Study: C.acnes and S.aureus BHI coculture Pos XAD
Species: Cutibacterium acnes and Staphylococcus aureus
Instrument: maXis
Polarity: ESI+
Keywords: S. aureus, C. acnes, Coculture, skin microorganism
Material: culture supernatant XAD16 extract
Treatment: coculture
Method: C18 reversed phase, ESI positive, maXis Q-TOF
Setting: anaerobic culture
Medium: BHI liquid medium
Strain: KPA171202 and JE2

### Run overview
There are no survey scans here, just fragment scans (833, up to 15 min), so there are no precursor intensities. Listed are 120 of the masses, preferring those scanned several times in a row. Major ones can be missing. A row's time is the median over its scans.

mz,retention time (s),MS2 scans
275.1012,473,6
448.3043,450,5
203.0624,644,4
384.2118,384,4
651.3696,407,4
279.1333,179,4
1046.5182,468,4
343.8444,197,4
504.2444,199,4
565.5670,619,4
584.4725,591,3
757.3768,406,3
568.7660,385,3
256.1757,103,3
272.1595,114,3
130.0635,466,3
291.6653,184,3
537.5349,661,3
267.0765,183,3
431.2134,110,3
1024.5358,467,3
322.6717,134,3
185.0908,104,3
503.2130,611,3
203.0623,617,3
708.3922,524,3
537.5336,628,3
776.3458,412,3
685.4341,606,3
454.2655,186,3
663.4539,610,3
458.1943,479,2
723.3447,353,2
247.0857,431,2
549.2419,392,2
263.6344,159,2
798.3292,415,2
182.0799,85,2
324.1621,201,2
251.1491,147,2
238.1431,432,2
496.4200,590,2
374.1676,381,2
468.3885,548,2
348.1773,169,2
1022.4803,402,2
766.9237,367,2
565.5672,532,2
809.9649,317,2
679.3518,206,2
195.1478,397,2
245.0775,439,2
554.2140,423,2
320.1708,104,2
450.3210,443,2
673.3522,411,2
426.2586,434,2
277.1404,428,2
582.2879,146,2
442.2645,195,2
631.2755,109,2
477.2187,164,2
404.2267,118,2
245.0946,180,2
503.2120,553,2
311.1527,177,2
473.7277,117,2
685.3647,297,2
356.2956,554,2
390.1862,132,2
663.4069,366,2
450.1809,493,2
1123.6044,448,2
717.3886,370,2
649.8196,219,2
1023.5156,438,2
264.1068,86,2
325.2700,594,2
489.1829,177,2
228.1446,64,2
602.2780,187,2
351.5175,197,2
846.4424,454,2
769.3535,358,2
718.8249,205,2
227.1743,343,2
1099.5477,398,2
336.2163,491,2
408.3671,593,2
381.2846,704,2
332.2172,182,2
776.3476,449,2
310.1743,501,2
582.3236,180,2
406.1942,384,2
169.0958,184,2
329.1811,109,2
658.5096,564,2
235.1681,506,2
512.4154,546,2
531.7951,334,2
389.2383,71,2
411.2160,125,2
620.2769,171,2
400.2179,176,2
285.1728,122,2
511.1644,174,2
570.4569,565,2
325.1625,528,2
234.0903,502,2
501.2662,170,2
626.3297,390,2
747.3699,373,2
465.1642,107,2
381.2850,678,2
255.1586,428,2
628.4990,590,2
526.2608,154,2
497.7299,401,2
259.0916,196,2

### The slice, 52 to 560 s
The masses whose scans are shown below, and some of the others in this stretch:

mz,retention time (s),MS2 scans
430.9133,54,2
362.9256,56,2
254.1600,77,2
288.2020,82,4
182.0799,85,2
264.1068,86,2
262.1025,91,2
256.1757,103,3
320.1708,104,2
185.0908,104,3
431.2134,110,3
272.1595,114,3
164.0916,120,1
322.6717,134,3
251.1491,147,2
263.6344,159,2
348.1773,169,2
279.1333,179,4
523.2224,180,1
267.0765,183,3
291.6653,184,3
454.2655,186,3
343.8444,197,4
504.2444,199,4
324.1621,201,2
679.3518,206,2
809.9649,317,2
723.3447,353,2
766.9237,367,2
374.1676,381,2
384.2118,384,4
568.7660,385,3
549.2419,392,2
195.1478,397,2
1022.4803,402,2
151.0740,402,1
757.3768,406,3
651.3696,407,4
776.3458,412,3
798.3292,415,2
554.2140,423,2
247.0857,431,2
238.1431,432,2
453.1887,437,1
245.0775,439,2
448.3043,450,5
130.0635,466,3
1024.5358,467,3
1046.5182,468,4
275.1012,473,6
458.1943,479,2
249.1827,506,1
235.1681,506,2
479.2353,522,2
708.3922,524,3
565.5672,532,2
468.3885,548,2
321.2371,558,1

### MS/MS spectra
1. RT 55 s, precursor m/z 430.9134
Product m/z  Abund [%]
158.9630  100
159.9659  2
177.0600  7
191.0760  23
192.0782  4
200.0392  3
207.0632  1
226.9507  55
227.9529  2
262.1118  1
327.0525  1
Reads as salt cluster ion. (p = 0.95)

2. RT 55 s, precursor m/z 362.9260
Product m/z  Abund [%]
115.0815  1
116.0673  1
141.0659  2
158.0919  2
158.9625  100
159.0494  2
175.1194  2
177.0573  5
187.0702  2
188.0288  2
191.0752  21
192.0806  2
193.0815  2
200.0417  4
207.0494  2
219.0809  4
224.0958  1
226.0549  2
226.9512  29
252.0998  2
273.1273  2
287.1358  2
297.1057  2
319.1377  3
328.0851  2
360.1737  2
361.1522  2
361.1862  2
Reads as salt cluster ion. (p = 0.96)

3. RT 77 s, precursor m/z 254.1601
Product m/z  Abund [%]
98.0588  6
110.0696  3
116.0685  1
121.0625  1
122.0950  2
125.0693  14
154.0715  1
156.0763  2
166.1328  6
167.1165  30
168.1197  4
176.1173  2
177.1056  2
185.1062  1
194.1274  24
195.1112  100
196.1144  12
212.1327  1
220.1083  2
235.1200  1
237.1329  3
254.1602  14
Tentatively Verpacamide A, NC(N)=NCCCC1NC(=O)C2CCCN2C1=O or a related isomer (C11H19N5O2, [M+H]+). (p = 0.59). Likely class: Carboxylic acids and derivatives.
Peak formulas, by exact mass: 98.0588 = C5H8NO+; 125.0693 = C6H9N2O+; 166.1328 = C9H16N3+; 167.1165 = C9H15N2O+; 194.1274 = C10H16N3O+; 195.1112 = C10H15N2O2+; 254.1602 = C11H20N5O2+ precursor

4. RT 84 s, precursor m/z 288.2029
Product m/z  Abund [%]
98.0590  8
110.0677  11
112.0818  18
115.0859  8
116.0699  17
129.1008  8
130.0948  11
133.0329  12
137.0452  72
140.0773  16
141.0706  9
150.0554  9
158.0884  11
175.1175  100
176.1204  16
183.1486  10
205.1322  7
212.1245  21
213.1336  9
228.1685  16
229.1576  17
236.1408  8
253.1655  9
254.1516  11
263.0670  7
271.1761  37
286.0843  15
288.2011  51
Likely formula C12H25N5O3 ([M+H]+, ion C12H26N5O3+). (p = 0.72). Likely class: Carboxylic acids and derivatives.
Candidates for C12H25N5O3 [M+H]+, with the chance of each: NCCCCCC(=O)NC(CCCN=C(N)N)C(=O)O 0.20; LR dipeptide, CC(C)CC(N)C(=O)NC(CCCN=C(N)N)C(=O)O 0.06; Arginylleucine, CC(C)CC(NC(=O)C(N)CCCNC(=N)N)C(=O)O 0.06; N=C(N)NCCCCCC(=O)NC(CCCN)C(=O)O (in silico) 0.04; other 0.64
Peak formulas, by exact mass: 98.0590 = C5H8NO+; 115.0859 = C5H11N2O+; 116.0699 = C5H10NO2+; 129.1008 = C6H13N2O+; 137.0452 = C5H5N4O+; 175.1175 = C6H15N4O2+; 183.1486 = C10H19N2O+; 212.1245 = C9H16N4O2+•; 213.1336 = C9H17N4O2+; 228.1685 = C11H22N3O2+; 288.2011 = C12H26N5O3+ precursor

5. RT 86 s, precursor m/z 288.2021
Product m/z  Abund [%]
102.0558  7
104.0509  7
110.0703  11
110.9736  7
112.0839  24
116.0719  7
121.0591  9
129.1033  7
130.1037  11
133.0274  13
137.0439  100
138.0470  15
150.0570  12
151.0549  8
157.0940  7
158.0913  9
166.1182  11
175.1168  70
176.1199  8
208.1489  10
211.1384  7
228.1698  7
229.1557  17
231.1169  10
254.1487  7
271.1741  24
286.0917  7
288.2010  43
Tentative composition C12H26N5O3+. This scan alone may not settle the call. (p = 0.73).
Candidates for C12H25N5O3 [M+H]+, with the chance of each: NCCCCCC(=O)NC(CCCN=C(N)N)C(=O)O 0.13; LR dipeptide, CC(C)CC(N)C(=O)NC(CCCN=C(N)N)C(=O)O 0.04; Arginylleucine, CC(C)CC(NC(=O)C(N)CCCNC(=N)N)C(=O)O 0.04; other 0.79
Peak formulas, by exact mass: 110.0703 = C5H8N3+; 121.0591 = C3H9N2O3+; 133.0274 = C8H5O2+; 137.0439 = C5H5N4O+; 158.0913 = C6H12N3O2+; 166.1182 = C5H16N3O3+; 175.1168 = C6H15N4O2+; 228.1698 = C11H22N3O2+; 271.1741 = C12H23N4O3+; 288.2010 = C12H26N5O3+ precursor

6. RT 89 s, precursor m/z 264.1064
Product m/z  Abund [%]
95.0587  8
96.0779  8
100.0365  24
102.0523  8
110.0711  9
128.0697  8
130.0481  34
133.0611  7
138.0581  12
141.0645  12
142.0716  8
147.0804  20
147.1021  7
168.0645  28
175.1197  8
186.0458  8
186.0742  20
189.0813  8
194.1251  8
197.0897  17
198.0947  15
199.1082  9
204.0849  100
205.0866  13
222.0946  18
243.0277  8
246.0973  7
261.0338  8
Tentative composition C10H18NO7+. (p = 0.81).
Candidates for C10H17NO7 [M+H]+, with the chance of each: CC(=O)NC1C(O)OC(COC(C)=O)C(O)C1O 0.10; CC(=O)NC1C(O)OC(CO)C(OC(C)=O)C1O 0.05; other 0.85
Peak formulas, by exact mass: 128.0697 = C6H10NO2+; 130.0481 = C5H8NO3+; 168.0645 = C8H10NO3+; 186.0742 = C8H12NO4+; 198.0947 = C6H16NO6+; 204.0849 = C8H14NO5+; 222.0946 = C8H16NO6+

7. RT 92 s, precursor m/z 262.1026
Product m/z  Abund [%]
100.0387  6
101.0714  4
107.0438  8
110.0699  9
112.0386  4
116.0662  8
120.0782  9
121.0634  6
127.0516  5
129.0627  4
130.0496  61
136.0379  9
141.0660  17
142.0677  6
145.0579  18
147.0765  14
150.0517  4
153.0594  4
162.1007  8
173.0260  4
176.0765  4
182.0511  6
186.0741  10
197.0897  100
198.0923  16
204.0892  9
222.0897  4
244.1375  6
Likely formula C9H15N3O6 ([M+H]+, ion C9H16N3O6+).

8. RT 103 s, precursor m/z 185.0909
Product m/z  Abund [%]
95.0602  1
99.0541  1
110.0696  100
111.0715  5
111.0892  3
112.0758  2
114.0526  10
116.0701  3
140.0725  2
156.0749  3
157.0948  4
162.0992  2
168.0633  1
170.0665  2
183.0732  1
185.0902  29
The ion is C8H13N2O3+. This scan alone may not settle the call.

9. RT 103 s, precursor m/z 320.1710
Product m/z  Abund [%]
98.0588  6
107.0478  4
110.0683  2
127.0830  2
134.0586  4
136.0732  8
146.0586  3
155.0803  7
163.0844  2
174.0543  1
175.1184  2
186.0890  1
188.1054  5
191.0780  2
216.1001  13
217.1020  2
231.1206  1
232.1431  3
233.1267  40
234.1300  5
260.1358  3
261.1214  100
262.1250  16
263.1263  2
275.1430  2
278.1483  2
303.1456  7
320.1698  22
Tentatively N=C(N)NCCCC1NC(=O)C(Cc2ccc(O)cc2)NC1=O or a related isomer (C15H21N5O3, [M+H]+). (p = 0.67).
Peak formulas, by exact mass: 98.0588 = C5H8NO+; 134.0586 = C8H8NO+; 155.0803 = C7H11N2O2+; 188.1054 = C12H14NO+; 216.1001 = C13H14NO2+; 233.1267 = C13H17N2O2+; 261.1214 = C14H17N2O3+; 320.1698 = C15H22N5O3+ precursor

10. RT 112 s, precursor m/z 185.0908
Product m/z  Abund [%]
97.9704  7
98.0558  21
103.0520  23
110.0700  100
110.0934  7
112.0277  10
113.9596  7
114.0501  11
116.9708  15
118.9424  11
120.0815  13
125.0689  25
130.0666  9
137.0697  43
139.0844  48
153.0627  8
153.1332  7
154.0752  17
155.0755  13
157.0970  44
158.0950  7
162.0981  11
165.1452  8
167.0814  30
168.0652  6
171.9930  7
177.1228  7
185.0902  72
The ion is C8H13N2O3+. This scan alone may not settle the call.

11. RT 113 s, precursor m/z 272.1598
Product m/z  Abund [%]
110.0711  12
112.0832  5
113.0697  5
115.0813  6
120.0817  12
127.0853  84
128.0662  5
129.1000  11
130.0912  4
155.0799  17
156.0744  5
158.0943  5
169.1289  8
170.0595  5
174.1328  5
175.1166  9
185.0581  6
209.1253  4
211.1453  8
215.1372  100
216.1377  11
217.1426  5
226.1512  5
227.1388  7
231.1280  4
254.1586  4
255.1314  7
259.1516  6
Likely formula C12H21N3O4 ([M+H]+, ion C12H22N3O4+). This scan alone may not settle the call. (p = 0.84).
Candidates for C12H21N3O4 [M+H]+, with the chance of each: Gly-Pro-Val, CC(C)C(NC(=O)C1CCCN1C(=O)CN)C(=O)O 0.17; other 0.83
Peak formulas, by exact mass: 110.0711 = C5H8N3+; 113.0697 = C5H9N2O+; 127.0853 = C6H11N2O+; 155.0799 = C7H11N2O2+; 158.0943 = C11H12N+; 215.1372 = C10H19N2O3+; 255.1314 = C12H19N2O4+

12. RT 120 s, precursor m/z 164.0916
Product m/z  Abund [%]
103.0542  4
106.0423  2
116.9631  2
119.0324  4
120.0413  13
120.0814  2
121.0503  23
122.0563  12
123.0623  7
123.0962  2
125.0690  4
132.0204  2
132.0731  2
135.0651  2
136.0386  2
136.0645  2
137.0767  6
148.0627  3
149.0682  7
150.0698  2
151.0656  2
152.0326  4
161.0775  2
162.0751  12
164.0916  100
Neutral losses: C2H7N to 119.0324.

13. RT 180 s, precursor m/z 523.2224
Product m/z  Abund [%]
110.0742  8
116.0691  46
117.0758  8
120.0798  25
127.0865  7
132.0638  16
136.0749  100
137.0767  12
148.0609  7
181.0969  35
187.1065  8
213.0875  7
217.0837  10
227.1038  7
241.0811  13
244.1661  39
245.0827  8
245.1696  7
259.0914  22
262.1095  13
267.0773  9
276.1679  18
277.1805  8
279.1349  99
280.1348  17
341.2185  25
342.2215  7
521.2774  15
By mass alone: 136.0749 C8H10NO+, 132.0638 C5H10NO3+, 127.0865 C6H11N2O+, 120.0798 C8H10N+, 116.0691 C5H10NO2+.

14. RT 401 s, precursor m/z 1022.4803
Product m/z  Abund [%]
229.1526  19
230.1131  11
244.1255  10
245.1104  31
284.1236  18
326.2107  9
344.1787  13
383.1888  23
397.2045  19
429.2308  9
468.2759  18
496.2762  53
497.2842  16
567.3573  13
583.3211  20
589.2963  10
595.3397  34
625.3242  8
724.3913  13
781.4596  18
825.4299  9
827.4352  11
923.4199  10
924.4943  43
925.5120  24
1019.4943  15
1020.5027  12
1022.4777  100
Neutral losses: H3PO4 to 924.4943.

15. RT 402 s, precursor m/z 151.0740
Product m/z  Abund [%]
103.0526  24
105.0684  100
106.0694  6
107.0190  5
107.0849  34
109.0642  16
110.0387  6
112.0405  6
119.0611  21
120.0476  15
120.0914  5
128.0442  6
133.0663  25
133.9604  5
Neutral losses: CH2O2 to 105.0684. By mass alone: 109.0642 C7H9O+, 107.0849 C8H11+, 105.0684 C8H9+, 103.0526 C8H7+.

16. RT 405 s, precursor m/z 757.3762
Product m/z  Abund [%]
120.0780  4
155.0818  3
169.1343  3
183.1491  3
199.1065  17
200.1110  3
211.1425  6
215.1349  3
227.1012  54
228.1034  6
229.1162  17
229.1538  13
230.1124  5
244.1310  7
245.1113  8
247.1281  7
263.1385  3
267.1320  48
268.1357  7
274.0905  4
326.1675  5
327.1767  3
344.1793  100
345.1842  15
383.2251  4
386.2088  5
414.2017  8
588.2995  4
Tentative composition C37H53N6O11+. (p = 0.78).
Peak formulas, by exact mass: 199.1065 = C9H15N2O3+; 211.1425 = C11H19N2O2+; 229.1538 = C11H21N2O3+; 230.1124 = C9H16N3O4+; 244.1310 = C15H18NO2+; 326.1675 = C15H24N3O5+; 344.1793 = C15H26N3O6+; 414.2017 = C27H28NO3+

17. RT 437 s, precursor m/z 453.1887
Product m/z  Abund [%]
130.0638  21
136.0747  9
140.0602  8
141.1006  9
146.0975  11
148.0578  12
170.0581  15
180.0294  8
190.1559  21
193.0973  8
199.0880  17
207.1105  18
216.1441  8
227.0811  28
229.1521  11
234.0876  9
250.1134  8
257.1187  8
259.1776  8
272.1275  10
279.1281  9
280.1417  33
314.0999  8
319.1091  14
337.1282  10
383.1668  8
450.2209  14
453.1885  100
By mass alone: 130.0638 C9H8N+.

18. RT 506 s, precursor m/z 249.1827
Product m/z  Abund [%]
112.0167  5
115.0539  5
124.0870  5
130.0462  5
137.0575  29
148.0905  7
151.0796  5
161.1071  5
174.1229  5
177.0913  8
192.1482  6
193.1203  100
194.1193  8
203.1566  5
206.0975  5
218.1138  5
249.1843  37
Tentative composition C16H25O2+. This scan alone may not settle the call. (p = 0.77).
Candidates for C16H24O2 [M+H]+, with the chance of each: 3',5'-Bis(tert-butyl)-4'-hydroxyacetophenone, CC(=O)c1cc(C(C)(C)C)c(O)c(C(C)(C)C)c1 0.12; 2,2-dimethyl-6-pentyl-3,4-dihydrochromen-5-ol, CCCCCc1ccc2c(c1O)CCC(C)(C)O2 0.04; 2,2,4,5-tetramethyl-8-propyl-3,4-dihydrochromen-7-ol, CCCc1c(O)cc(C)c2c1OC(C)(C)CC2C 0.03; other 0.81
Peak formulas, by exact mass: 115.0539 = C9H7+; 137.0575 = C8H9O2+; 193.1203 = C12H17O2+; 249.1843 = C16H25O2+ precursor

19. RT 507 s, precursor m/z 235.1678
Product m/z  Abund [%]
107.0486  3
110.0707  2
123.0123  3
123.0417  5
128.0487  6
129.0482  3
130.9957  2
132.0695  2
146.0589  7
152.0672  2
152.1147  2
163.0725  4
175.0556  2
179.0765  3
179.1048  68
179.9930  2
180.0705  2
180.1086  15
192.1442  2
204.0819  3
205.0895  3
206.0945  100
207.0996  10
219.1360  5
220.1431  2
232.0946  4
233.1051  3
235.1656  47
Tentative composition C15H23O2+.

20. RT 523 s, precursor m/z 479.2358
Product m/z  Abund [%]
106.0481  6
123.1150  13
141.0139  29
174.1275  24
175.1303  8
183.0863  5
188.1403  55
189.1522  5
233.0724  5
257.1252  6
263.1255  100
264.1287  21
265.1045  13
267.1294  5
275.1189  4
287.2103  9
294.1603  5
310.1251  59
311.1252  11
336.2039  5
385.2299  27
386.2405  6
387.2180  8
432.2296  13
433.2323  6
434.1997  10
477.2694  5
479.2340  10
Tentative composition C22H36N2NaO8+. This scan alone may not settle the call. (p = 0.75).
Peak formulas, by exact mass: 106.0481 = C3H8NO3+; 123.1150 = C9H15+; 188.1403 = C11H19NNa+; 233.0724 = C6H14N2NaO6+; 263.1255 = C15H19O4+; 265.1045 = C14H17O5+; 267.1294 = C11H20N2NaO4+; 275.1189 = C9H20N2NaO6+; 287.2103 = C18H27N2O+; 311.1252 = C19H19O4+; 434.1997 = C20H31N2NaO7+•; 479.2340 = C22H36N2NaO8+ precursor

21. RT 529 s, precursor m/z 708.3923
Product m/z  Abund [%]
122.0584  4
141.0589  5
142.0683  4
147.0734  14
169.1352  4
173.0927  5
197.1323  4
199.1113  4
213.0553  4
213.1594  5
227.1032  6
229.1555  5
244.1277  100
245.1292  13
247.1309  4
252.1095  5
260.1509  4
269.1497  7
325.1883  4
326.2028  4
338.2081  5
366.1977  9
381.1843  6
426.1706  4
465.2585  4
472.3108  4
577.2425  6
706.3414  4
Tentative composition C38H54N5O8+. This scan alone may not settle the call. (p = 0.64).
Peak formulas, by exact mass: 244.1277 = C10H18N3O4+; 252.1095 = C15H14N3O+; 325.1883 = C20H25N2O2+; 326.2028 = C16H28N3O4+; 338.2081 = C22H28NO2+; 366.1977 = C18H28N3O5+

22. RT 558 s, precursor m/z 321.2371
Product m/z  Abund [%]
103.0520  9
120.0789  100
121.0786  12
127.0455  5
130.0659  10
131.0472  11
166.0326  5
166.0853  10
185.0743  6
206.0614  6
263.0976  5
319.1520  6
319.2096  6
Candidate ion formulas, none certain: C15H33N2O5+, score 0.17.

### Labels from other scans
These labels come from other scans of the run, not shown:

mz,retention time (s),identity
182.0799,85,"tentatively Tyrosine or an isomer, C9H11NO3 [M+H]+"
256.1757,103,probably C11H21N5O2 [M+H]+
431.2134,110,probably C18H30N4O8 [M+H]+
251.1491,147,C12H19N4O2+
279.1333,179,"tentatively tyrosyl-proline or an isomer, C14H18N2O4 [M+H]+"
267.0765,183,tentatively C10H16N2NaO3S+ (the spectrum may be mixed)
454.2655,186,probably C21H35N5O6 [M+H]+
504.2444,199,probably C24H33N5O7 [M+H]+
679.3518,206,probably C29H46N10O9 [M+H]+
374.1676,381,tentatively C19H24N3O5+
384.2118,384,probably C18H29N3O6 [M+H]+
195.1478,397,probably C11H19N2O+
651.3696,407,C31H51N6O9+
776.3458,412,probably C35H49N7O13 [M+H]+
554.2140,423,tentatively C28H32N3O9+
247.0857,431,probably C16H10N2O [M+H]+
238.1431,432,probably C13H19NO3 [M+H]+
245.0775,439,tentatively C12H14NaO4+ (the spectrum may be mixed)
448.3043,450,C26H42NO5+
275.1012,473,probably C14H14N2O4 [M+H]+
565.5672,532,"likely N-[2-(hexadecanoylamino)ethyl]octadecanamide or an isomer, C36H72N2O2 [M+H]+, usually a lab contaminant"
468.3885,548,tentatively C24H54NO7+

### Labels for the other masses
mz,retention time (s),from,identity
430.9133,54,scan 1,probably a salt cluster ion
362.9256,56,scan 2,probably a salt cluster ion
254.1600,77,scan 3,"tentatively Verpacamide A or an isomer, C11H19N5O2 [M+H]+"
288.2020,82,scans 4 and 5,probably C12H25N5O3 [M+H]+
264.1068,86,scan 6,tentatively C10H18NO7+
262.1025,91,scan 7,probably C9H15N3O6 [M+H]+
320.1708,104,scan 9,"tentatively N=C(N)NCCCC1NC(=O)C(Cc2ccc(O)cc2)NC1=O or an isomer, C15H21N5O3 [M+H]+"
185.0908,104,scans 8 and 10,probably C8H13N2O3+
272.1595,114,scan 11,probably C12H21N3O4 [M+H]+
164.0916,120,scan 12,no label
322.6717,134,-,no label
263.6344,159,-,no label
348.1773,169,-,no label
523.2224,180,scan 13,no label
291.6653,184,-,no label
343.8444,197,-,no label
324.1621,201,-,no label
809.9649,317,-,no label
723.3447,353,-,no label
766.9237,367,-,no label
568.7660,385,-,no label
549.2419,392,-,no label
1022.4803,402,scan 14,no label
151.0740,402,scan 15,no label
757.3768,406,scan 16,tentatively C37H53N6O11+
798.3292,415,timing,probably [M+Na]+ of the molecule that gives 776.3458 (C35H49N7O13)
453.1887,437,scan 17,no label
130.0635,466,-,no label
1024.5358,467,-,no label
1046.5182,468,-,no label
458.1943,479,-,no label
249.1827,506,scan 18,tentatively C16H25O2+
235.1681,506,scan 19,tentatively C15H23O2+
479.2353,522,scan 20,tentatively C22H36N2NaO8+
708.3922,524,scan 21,tentatively C38H54N5O8+
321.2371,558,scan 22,no label

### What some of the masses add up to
- At 412 s, 2 masses probably come from one molecule, C35H49N7O13: 776.3458 [M+H]+ and 798.3292 [M+Na]+.